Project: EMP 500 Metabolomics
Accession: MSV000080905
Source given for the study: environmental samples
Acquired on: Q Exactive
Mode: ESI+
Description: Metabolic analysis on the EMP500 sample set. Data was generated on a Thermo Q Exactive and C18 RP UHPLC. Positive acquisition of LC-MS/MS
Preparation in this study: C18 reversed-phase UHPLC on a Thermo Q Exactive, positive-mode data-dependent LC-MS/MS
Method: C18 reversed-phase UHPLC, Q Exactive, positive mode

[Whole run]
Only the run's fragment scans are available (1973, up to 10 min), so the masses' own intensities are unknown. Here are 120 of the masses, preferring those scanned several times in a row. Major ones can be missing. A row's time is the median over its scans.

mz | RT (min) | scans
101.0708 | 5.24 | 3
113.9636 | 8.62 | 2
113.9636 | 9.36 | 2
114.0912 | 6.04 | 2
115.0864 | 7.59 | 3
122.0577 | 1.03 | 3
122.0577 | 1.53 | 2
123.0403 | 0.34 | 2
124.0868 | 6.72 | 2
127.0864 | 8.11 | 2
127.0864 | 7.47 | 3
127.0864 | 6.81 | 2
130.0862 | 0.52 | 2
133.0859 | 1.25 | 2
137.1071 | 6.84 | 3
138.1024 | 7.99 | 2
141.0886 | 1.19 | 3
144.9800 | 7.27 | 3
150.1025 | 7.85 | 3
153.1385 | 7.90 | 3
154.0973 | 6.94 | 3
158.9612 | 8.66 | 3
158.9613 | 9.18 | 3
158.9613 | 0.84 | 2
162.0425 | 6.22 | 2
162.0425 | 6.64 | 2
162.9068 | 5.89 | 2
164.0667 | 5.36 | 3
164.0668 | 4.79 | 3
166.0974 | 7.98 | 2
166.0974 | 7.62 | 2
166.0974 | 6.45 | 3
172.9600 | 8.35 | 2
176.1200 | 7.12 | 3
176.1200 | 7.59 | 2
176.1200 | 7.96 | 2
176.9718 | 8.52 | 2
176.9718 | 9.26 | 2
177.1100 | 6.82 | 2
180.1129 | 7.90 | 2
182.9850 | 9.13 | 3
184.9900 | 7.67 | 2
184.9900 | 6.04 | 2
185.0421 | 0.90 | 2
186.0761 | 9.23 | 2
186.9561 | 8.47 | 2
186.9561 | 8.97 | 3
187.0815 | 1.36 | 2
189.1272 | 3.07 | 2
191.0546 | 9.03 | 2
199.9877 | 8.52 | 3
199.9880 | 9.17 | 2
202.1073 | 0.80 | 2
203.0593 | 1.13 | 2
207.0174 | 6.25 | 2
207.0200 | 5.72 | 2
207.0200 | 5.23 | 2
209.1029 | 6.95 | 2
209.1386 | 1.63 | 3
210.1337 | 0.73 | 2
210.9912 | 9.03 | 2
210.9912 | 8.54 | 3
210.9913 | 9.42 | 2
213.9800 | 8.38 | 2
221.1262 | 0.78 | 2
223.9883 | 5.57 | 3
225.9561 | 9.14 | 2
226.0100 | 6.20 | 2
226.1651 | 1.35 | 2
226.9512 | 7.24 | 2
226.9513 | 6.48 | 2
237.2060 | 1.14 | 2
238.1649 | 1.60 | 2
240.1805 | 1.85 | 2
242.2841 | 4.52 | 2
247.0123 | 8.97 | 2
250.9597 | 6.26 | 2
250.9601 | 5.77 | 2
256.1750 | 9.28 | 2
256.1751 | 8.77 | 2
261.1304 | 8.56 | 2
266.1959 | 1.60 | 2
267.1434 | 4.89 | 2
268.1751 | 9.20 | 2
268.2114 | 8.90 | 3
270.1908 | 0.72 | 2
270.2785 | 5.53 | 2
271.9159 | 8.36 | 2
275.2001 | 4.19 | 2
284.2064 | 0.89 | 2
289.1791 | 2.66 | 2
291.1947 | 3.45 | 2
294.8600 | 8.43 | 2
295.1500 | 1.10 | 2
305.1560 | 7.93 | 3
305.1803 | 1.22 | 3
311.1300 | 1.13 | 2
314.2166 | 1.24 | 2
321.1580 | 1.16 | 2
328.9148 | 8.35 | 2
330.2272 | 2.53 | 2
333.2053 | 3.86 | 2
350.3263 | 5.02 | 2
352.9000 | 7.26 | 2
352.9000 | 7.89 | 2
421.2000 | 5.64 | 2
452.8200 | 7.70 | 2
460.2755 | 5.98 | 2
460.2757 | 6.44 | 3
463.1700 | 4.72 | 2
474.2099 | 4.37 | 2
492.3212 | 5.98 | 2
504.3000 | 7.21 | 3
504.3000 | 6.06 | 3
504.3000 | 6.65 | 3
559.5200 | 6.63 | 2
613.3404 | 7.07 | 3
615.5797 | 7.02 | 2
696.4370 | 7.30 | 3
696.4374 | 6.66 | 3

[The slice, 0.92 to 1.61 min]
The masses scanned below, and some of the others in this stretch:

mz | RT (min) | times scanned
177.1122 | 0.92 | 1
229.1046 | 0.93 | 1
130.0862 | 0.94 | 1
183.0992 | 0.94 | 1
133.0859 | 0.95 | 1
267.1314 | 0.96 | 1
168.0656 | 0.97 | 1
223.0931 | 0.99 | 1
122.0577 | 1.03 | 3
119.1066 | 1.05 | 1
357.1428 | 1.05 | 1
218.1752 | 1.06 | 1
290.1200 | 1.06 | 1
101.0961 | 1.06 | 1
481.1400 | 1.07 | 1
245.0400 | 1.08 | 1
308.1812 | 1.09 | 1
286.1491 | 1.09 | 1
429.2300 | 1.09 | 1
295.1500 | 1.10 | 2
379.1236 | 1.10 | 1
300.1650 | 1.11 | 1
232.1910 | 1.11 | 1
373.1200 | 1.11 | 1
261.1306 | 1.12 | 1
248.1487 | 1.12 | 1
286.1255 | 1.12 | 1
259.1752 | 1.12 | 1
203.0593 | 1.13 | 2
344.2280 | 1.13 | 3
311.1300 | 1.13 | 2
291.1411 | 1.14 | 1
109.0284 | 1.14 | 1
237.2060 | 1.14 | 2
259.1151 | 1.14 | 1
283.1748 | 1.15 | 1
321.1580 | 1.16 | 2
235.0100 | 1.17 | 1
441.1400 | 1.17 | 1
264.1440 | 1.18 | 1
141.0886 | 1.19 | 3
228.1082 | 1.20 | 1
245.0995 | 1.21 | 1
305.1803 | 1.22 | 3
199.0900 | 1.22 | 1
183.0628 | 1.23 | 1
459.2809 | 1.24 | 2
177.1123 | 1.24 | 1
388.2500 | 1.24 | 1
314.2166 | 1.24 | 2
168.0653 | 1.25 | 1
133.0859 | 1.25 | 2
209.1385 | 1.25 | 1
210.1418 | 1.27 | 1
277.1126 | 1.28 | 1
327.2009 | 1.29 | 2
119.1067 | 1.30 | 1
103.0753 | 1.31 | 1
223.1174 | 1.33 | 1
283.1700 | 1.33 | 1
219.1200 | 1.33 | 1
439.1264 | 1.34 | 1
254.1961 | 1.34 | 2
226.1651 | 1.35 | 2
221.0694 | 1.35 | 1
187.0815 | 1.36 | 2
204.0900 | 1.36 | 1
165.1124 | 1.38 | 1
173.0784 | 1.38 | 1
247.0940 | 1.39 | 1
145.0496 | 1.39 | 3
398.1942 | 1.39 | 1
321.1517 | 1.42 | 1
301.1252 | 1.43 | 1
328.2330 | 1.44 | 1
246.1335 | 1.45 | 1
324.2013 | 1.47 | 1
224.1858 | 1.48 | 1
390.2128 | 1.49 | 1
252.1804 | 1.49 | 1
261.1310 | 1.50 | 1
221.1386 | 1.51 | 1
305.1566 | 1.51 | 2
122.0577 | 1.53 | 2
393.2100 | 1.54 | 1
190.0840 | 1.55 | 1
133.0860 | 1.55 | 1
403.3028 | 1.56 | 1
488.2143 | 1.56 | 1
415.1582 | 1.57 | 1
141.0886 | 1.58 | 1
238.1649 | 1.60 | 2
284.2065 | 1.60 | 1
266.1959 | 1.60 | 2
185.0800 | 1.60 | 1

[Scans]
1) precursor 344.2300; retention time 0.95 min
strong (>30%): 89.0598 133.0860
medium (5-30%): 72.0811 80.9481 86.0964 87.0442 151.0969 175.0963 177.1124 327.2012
heptaethylene glycol, OCCOCCOCCOCCOCCOCCOCCO; C14H30O8, [M+NH4]+. No standard was run.
Annotated peaks:
87.0442 C4H7O2+
89.0598 C4H9O2+ (piece *CCOCCO)
151.0969 C6H15O4+ (piece *OCCOCCOCCO)
175.0963 C8H15O4+
177.1124 C8H17O4+ (piece *CCOCCOCCOCCO)
327.2012 C14H31O8+ (loss of NH3)
Ranked candidates for C14H30O8 [M+NH4]+:
heptaethylene glycol, OCCOCCOCCOCCOCCOCCOCCO (92%)
something else (8%)

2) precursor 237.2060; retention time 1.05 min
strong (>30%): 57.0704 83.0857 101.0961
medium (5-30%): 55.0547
Composition C12H29O4+; not identified further. Class: Organooxygen compounds.
Annotated peaks:
55.0547 C4H7+
57.0704 C4H9+
83.0857 C6H11+
101.0961 C6H13O+

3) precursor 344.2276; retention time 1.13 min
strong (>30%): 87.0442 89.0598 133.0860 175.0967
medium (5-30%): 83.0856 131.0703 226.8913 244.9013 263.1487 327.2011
[M+NH4]+ of C14H30O8, probably heptaethylene glycol, OCCOCCOCCOCCOCCOCCOCCO. Class: Organooxygen compounds.
Annotated peaks:
83.0856 C6H11+
87.0442 C4H7O2+
89.0598 C4H9O2+ (piece *CCOCCO)
131.0703 C6H11O3+
175.0967 C8H15O4+
263.1487 C12H23O6+
327.2011 C14H31O8+ (loss of NH3)
Ranked candidates for C14H30O8 [M+NH4]+:
heptaethylene glycol, OCCOCCOCCOCCOCCOCCOCCO (83%)
something else (17%)

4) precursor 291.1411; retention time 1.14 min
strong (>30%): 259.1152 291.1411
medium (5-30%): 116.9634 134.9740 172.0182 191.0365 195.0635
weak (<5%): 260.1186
Likely iron adduct ion: FeC16H27O+.

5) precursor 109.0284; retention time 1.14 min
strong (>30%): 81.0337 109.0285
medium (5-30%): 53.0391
Composition C6H5O2+; not identified further.
Annotated peaks:
53.0391 C4H5+ (loss of C2O2)
81.0337 C5H5O+ (loss of CO)
109.0285 C6H5O2+ (precursor)

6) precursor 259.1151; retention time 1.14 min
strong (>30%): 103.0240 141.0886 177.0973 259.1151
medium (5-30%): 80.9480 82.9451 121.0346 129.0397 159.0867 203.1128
Composition C10H20NaO6+; not identified further. Another ion of the same compound would help confirm this.

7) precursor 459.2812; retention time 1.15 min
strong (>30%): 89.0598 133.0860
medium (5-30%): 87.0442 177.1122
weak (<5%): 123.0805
[M+H]+ of C20H42O11; best candidate, uncertain: decaethylene glycol, OCCOCCOCCOCCOCCOCCOCCOCCOCCOCCO.
Annotated peaks:
87.0442 C4H7O2+
89.0598 C4H9O2+
123.0805 C8H11O+
177.1122 C8H17O4+
Ranked candidates for C20H42O11 [M+H]+:
decaethylene glycol, OCCOCCOCCOCCOCCOCCOCCOCCOCCOCCO (66%)
something else (34%)

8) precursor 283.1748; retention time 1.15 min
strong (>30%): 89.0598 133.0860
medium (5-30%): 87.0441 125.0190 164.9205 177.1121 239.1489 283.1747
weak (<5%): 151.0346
Hexaethylene glycol, C12H26O7, [M+H]+, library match (level 2). SMILES OCCOCCOCCOCCOCCOCCO. Belongs to Organooxygen compounds.
Annotated peaks:
87.0441 C4H7O2+
89.0598 C4H9O2+ (piece *CCOCCO)
177.1121 C8H17O4+ (piece *CCOCCOCCOCCO)
239.1489 C10H23O6+ (loss of C2H4O)
283.1747 C12H27O7+ (precursor)

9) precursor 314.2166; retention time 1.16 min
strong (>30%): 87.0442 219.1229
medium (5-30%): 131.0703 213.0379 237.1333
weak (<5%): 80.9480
Fragments with one fitting formula: 87.0442 C4H7O2+.

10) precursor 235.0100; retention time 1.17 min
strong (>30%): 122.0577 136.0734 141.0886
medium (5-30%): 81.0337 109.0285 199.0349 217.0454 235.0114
Fragments with one fitting formula: 81.0337 C5H5O+.

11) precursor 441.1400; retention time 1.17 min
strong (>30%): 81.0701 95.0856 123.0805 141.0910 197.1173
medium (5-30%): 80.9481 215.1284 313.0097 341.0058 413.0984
Formula candidates: C20H25O11+, score 0.29; C21H21N4O7+, score 0.11. Fragments with one fitting formula: 123.0805 C8H11O+, 95.0856 C7H11+, 81.0701 C6H9+.

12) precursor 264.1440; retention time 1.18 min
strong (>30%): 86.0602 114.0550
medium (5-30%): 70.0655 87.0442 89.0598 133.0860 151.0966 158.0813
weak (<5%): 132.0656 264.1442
C11H22NO6+; most likely C11H21NO6 as [M+H]+. No structure assigned. Class: Carboxylic acids and derivatives.
Annotated peaks:
70.0655 C4H8N+
86.0602 C4H8NO+
87.0442 C4H7O2+
89.0598 C4H9O2+
114.0550 C5H8NO2+
132.0656 C5H10NO3+
151.0966 C6H15O4+
158.0813 C7H12NO3+
264.1442 C11H22NO6+ (precursor)

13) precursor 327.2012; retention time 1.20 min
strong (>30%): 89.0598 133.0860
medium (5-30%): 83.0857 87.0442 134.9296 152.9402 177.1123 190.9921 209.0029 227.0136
heptaethylene glycol, OCCOCCOCCOCCOCCOCCOCCO; C14H30O8, [M+H]+. No standard was run. Class: Organooxygen compounds.
Annotated peaks:
83.0857 C6H11+
87.0442 C4H7O2+
89.0598 C4H9O2+ (piece *CCOCCO)
177.1123 C8H17O4+ (piece *CCOCCOCCOCCO)
Ranked candidates for C14H30O8 [M+H]+:
heptaethylene glycol, OCCOCCOCCOCCOCCOCCOCCO (100%)
something else (0%)

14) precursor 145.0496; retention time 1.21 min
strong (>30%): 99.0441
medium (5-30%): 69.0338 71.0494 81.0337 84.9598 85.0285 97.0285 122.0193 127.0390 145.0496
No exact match. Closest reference: Monomethyl glutaric acid, COC(=O)CCCC(=O)O ([M+H-H2O]+ 129.0546), shifted by +15.9949 (+O). Ion formula C6H9O4+. Most simply an extra oxygen (hydroxylated or oxidized form), position undetermined. Treat the relationship as a lead only.
Annotated peaks:
69.0338 C4H5O+ (loss of C2H4O3)
71.0494 C4H7O+ (loss of C2H2O3)
81.0337 C5H5O+ (loss of CH2O2 + H2O)
85.0285 C4H5O2+ (loss of C2H4O2)
97.0285 C5H5O2+ (loss of CH4O2)
99.0441 C5H7O2+ (loss of CH2O2)
127.0390 C6H7O3+ (loss of H2O)
145.0496 C6H9O4+ (precursor)

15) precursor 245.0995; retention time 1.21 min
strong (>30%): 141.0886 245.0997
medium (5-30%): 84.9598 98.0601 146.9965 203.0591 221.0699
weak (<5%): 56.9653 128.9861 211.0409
Composition C9H18NaO6+; not identified further. Another ion of the same compound would help confirm this.

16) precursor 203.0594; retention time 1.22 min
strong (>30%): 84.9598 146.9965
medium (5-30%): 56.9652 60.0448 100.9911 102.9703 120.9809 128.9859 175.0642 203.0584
Likely calcium adduct ion: CaC7H15O4+.

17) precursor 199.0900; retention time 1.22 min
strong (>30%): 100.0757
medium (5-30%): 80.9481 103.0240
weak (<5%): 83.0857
Formula candidates: C9H15N2OS+, score 0.18. Fragments with one fitting formula: 100.0757 C5H10NO+.

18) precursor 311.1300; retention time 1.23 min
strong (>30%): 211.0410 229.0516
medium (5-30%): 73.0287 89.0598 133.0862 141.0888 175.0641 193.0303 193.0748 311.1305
Likely calcium adduct ion: CaC12H28O4Cl+.

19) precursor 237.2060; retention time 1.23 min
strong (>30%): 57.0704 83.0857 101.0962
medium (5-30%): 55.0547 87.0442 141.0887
Composition C12H29O4+; not identified further. Class: Organooxygen compounds.
Annotated peaks:
55.0547 C4H7+
57.0704 C4H9+
83.0857 C6H11+
87.0442 C4H7O2+
101.0962 C6H13O+

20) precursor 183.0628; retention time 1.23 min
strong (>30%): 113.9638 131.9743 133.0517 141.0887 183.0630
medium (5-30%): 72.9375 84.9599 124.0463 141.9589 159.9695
Tentative composition C7H12NaO4+. Much of the strong signal is not assigned to this ion.

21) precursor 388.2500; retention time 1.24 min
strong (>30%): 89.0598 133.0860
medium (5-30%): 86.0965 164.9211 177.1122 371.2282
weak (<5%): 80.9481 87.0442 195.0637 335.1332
Formula candidates: C20H38NO4S+, score 0.23. Fragments with one fitting formula: 89.0598 C4H9O2+, 86.0965 C5H12N+.

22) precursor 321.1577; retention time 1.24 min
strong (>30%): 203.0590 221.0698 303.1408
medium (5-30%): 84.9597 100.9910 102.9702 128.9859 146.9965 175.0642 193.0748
Likely calcium adduct ion: CaC13H29O6+.

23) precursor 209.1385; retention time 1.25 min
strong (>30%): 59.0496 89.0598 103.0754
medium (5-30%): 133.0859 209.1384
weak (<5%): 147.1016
Composition C9H21O5+; not identified further. Class: Organooxygen compounds.
Annotated peaks:
59.0496 C3H7O+
89.0598 C4H9O2+
103.0754 C5H11O2+
147.1016 C7H15O3+ (loss of C2H6O2)
209.1384 C9H21O5+ (precursor)

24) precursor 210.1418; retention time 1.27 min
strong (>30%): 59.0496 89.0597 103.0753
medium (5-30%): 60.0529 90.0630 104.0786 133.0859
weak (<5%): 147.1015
[M+H]+ of C9H20O5, probably COCCOCCOCCOCCO. What was isolated is the M+1 isotope of that ion.

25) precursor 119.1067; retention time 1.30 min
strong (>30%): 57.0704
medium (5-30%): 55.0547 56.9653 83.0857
C6H15O2+; most likely C6H14O2 as [M+H]+. No structure assigned. Class: Organooxygen compounds.
Annotated peaks:
55.0547 C4H7+
57.0704 C4H9+ (loss of C2H6O2)
83.0857 C6H11+ (loss of 2 H2O)
Ranked candidates for C6H14O2 [M+H]+:
3,3-dimethylbutane-1,2-diol, CC(C)(C)C(O)CO (12%)
2-Methyl-2,4-pentanediol, CC(O)CC(C)(C)O (9%)
something else (79%)

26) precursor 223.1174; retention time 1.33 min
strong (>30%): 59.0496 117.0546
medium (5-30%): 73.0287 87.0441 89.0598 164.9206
C9H19O6+; most likely C9H18O6 as [M+H]+. No structure assigned.
Annotated peaks:
59.0496 C3H7O+
73.0287 C3H5O2+
87.0441 C4H7O2+
89.0598 C4H9O2+
117.0546 C5H9O3+
Ranked candidates for C9H18O6 [M+H]+:
methyl 2-[2-[2-(2-hydroxyethoxy)ethoxy]ethoxy]acetate, COC(=O)COCCOCCOCCO (9%)
2-[2-(2-hydroxyethoxy)ethoxy]ethyl 2-methoxyacetate, COCC(=O)OCCOCCOCCO (4%)
something else (87%)

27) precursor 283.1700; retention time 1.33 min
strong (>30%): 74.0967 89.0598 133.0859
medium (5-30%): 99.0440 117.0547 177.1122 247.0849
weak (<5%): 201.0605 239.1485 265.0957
Fragments with one fitting formula: 89.0598 C4H9O2+, 74.0967 C4H12N+.

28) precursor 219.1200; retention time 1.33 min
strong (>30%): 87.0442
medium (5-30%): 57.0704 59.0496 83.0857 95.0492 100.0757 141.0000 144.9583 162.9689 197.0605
Fragments with one fitting formula: 83.0857 C6H11+, 57.0704 C4H9+.

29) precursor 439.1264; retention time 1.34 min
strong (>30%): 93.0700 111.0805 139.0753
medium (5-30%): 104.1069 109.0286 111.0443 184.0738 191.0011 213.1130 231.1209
Fragments with one fitting formula: 111.0805 C7H11O+, 111.0443 C6H7O2+, 109.0286 C6H5O2+, 104.1069 C5H14NO+, 93.0700 C7H9+.

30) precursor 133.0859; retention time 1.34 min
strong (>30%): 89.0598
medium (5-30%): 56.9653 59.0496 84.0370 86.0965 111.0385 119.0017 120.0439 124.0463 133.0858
Composition C6H13O3+; not identified further. Possibly formed in the source.
Annotated peaks:
59.0496 C3H7O+ (loss of C3H6O2)
89.0598 C4H9O2+ (loss of C2H4O)

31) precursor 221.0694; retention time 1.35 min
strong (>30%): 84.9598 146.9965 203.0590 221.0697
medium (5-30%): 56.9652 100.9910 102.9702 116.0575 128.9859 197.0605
Likely calcium adduct ion: CaC7H17O5+.

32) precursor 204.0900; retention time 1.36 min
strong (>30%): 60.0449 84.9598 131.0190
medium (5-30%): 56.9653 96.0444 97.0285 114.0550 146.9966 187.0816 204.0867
Fragments with one fitting formula: 96.0444 C5H6NO+, 60.0449 C2H6NO+.

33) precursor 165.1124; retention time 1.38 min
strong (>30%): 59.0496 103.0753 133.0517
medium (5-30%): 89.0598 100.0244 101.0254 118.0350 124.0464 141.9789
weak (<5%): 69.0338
C7H17O4+; most likely C7H16O4 as [M+H]+. No structure assigned.
Annotated peaks:
59.0496 C3H7O+
69.0338 C4H5O+
89.0598 C4H9O2+ (loss of C3H8O2)
103.0753 C5H11O2+ (loss of C2H6O2)
Ranked candidates for C7H16O4 [M+H]+:
Triethylene glycol monomethyl ether, COCCOCCOCCO (34%)
1,1-dimethoxy-2-(2-methoxyethoxy)ethane, COCCOCC(OC)OC (3%)
something else (63%)

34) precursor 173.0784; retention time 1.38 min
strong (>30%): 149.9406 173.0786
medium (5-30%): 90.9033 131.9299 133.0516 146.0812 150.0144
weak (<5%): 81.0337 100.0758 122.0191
Tentative composition C6H14NaO4+.

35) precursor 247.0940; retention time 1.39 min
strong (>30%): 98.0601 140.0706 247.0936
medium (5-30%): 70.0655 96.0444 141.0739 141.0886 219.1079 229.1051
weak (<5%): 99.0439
Tentative composition C9H20KO5+. Another ion of the same compound would help confirm this. Much of the strong signal is not assigned to this ion.

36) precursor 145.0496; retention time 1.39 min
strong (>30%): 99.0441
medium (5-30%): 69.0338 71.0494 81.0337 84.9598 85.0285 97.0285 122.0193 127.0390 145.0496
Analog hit: Monomethyl glutaric acid | COC(=O)CCCC(=O)O | [M+H-H2O]+ | delta +15.9949 | +O. That gives C6H9O4+. Treat the relationship as a lead only.
Annotated peaks:
69.0338 C4H5O+ (loss of C2H4O3)
71.0494 C4H7O+ (loss of C2H2O3)
81.0337 C5H5O+ (loss of CH2O2 + H2O)
85.0285 C4H5O2+ (loss of C2H4O2)
97.0285 C5H5O2+ (loss of CH4O2)
99.0441 C5H7O2+ (loss of CH2O2)
127.0390 C6H7O3+ (loss of H2O)
145.0496 C6H9O4+ (precursor)

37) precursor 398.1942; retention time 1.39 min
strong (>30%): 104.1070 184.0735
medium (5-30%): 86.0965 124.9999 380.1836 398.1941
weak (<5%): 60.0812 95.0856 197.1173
Tentatively the lipid LPC 8:1;O (C16H32NO8P, [M+H]+).
Annotated peaks:
60.0812 C3H10N+
86.0965 C5H12N+
95.0856 C7H11+
104.1070 C5H14NO+
124.9999 C2H6O4P+
184.0735 C5H15NO4P+
197.1173 C11H17O3+
380.1836 C16H31NO7P+ (loss of H2O)
398.1941 C16H33NO8P+ (precursor)

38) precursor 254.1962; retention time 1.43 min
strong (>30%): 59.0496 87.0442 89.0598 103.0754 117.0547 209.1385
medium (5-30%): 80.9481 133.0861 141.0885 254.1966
C11H28NO5+; most likely C11H24O5 as [M+NH4]+. No structure assigned. This scan alone may not settle the call.
Annotated peaks:
59.0496 C3H7O+
87.0442 C4H7O2+
89.0598 C4H9O2+
103.0754 C5H11O2+
117.0547 C5H9O3+
209.1385 C9H21O5+ (loss of C2H7N)
254.1966 C11H28NO5+ (precursor)

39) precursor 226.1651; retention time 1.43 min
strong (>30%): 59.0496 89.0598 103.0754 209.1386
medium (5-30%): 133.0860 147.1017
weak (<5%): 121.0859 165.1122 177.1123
[M+NH4]+ of C9H20O5; best candidate, uncertain: COCCOCCOCCOCCO. Class: Organooxygen compounds.
Annotated peaks:
59.0496 C3H7O+
89.0598 C4H9O2+
103.0754 C5H11O2+
121.0859 C5H13O3+
147.1017 C7H15O3+
165.1122 C7H17O4+ (loss of C2H7NO)
177.1123 C8H17O4+
209.1386 C9H21O5+ (loss of NH3)
Ranked candidates for C9H20O5 [M+NH4]+:
COCCOCCOCCOCCO (68%)
something else (32%)

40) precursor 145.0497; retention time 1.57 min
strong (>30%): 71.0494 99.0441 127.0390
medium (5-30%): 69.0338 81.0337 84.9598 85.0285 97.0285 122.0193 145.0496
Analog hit: Monomethyl glutaric acid | COC(=O)CCCC(=O)O | [M+H-H2O]+ | delta +15.9949 | +O. Ion formula C6H9O4+. The scaffold is a hypothesis.
Annotated peaks:
69.0338 C4H5O+ (loss of C2H4O3)
71.0494 C4H7O+ (loss of C2H2O3)
81.0337 C5H5O+ (loss of CH2O2 + H2O)
85.0285 C4H5O2+ (loss of C2H4O2)
97.0285 C5H5O2+ (loss of CH4O2)
99.0441 C5H7O2+ (loss of CH2O2)
127.0390 C6H7O3+ (loss of H2O)
145.0496 C6H9O4+ (precursor)

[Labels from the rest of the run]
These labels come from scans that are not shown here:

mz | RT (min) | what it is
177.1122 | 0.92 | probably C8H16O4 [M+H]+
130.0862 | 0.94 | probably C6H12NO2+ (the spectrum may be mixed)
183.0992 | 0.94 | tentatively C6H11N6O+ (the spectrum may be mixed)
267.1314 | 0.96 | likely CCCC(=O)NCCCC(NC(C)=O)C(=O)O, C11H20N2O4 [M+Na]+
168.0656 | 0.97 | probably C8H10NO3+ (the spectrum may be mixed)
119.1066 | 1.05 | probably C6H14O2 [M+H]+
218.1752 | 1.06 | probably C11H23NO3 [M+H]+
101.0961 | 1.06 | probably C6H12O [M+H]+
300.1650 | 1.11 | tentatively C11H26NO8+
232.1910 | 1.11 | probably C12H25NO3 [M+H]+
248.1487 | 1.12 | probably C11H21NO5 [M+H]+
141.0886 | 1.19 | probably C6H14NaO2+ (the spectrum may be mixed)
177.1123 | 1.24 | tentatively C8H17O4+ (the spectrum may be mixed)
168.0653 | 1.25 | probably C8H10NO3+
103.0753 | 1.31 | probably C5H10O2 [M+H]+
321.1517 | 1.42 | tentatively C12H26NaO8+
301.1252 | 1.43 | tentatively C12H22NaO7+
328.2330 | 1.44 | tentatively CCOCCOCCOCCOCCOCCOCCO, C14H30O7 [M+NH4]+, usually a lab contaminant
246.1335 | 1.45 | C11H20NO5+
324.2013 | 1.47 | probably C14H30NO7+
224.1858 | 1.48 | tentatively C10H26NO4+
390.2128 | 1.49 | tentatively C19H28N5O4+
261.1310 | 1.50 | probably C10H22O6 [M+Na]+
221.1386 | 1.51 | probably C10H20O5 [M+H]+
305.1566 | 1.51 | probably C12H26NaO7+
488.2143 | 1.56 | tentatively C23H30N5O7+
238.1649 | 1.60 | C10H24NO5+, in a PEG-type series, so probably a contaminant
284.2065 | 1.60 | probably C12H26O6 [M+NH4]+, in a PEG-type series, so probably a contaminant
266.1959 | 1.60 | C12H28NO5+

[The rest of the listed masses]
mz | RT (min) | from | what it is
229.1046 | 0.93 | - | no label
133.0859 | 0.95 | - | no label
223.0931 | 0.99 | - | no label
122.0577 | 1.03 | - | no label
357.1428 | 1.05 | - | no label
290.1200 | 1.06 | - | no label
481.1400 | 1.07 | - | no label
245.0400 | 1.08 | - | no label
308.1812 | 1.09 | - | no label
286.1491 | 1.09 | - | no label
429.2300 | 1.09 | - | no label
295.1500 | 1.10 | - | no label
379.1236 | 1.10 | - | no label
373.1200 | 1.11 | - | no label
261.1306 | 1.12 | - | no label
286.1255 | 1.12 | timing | probably [M+Na]+ of the molecule that gives 264.1440 (C11H21NO6)
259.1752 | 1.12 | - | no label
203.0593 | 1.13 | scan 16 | probably a calcium adduct ion
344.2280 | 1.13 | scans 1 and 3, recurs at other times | heptaethylene glycol, C14H30O8 [M+NH4]+, usually a lab contaminant (perhaps background, or a peak's tail)
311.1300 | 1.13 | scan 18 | probably a calcium adduct ion
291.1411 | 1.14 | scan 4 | probably an iron adduct ion
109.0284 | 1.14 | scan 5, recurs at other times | C6H5O2+ (perhaps background, or a peak's tail)
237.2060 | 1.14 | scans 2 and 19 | C12H29O4+
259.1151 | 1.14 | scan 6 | probably C10H20NaO6+
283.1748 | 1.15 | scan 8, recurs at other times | putatively Hexaethylene glycol, C12H26O7 [M+H]+, usually a lab contaminant (perhaps background, or a peak's tail)
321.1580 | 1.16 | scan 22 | probably a calcium adduct ion
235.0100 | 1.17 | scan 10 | no label
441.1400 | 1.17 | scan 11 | no label
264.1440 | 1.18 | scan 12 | probably C11H21NO6 [M+H]+
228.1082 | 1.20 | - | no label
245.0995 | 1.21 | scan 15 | probably C9H18NaO6+
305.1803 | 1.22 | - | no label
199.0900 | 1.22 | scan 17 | no label
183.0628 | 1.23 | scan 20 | tentatively C7H12NaO4+ (the spectrum may be mixed)
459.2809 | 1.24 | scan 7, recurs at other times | tentatively decaethylene glycol, C20H42O11 [M+H]+, usually a lab contaminant (perhaps background, or a peak's tail)
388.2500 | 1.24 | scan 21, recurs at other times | no label (perhaps background, or a peak's tail)
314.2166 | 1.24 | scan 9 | no label
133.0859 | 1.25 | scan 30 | C6H13O3+
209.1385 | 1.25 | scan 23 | C9H21O5+
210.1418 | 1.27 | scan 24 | perhaps an isotope peak of C9H21O5+
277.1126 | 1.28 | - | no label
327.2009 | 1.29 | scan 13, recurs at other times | heptaethylene glycol, C14H30O8 [M+H]+, usually a lab contaminant (perhaps background, or a peak's tail)
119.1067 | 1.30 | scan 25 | probably C6H14O2 [M+H]+
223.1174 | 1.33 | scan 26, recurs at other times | probably C9H18O6 [M+H]+ (perhaps background, or a peak's tail)
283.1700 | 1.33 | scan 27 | no label
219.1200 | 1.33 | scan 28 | no label
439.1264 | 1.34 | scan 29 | no label
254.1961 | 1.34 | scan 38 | probably C11H24O5 [M+NH4]+
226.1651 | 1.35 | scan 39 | tentatively COCCOCCOCCOCCO, C9H20O5 [M+NH4]+, usually a lab contaminant
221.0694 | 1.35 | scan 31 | probably a calcium adduct ion
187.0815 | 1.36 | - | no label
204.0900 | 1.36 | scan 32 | no label
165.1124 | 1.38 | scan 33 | probably C7H16O4 [M+H]+
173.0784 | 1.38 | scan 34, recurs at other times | tentatively C6H14NaO4+ (perhaps background, or a peak's tail)
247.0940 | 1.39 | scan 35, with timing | probably [M+K]+ of the molecule that gives 226.1651 (tentatively COCCOCCOCCOCCO), usually a lab contaminant
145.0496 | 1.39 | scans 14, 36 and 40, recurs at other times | C6H9O4+ (perhaps background, or a peak's tail)
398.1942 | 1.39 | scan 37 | tentatively LPC 8:1;O, C16H32NO8P [M+H]+
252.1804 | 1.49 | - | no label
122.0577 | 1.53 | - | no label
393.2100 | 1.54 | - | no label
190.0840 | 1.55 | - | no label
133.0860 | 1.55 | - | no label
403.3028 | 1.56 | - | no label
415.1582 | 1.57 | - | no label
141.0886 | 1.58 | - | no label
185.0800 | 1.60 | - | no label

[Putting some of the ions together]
- At 1.18 min, 2 masses probably come from one molecule, C11H21NO6: 264.1440 [M+H]+ and 286.1255 [M+Na]+.
- At 1.35 min, 2 masses probably come from one molecule, tentatively COCCOCCOCCOCCO (C9H20O5), usually a lab contaminant: 226.1651 [M+NH4]+ and 247.0940 [M+K]+.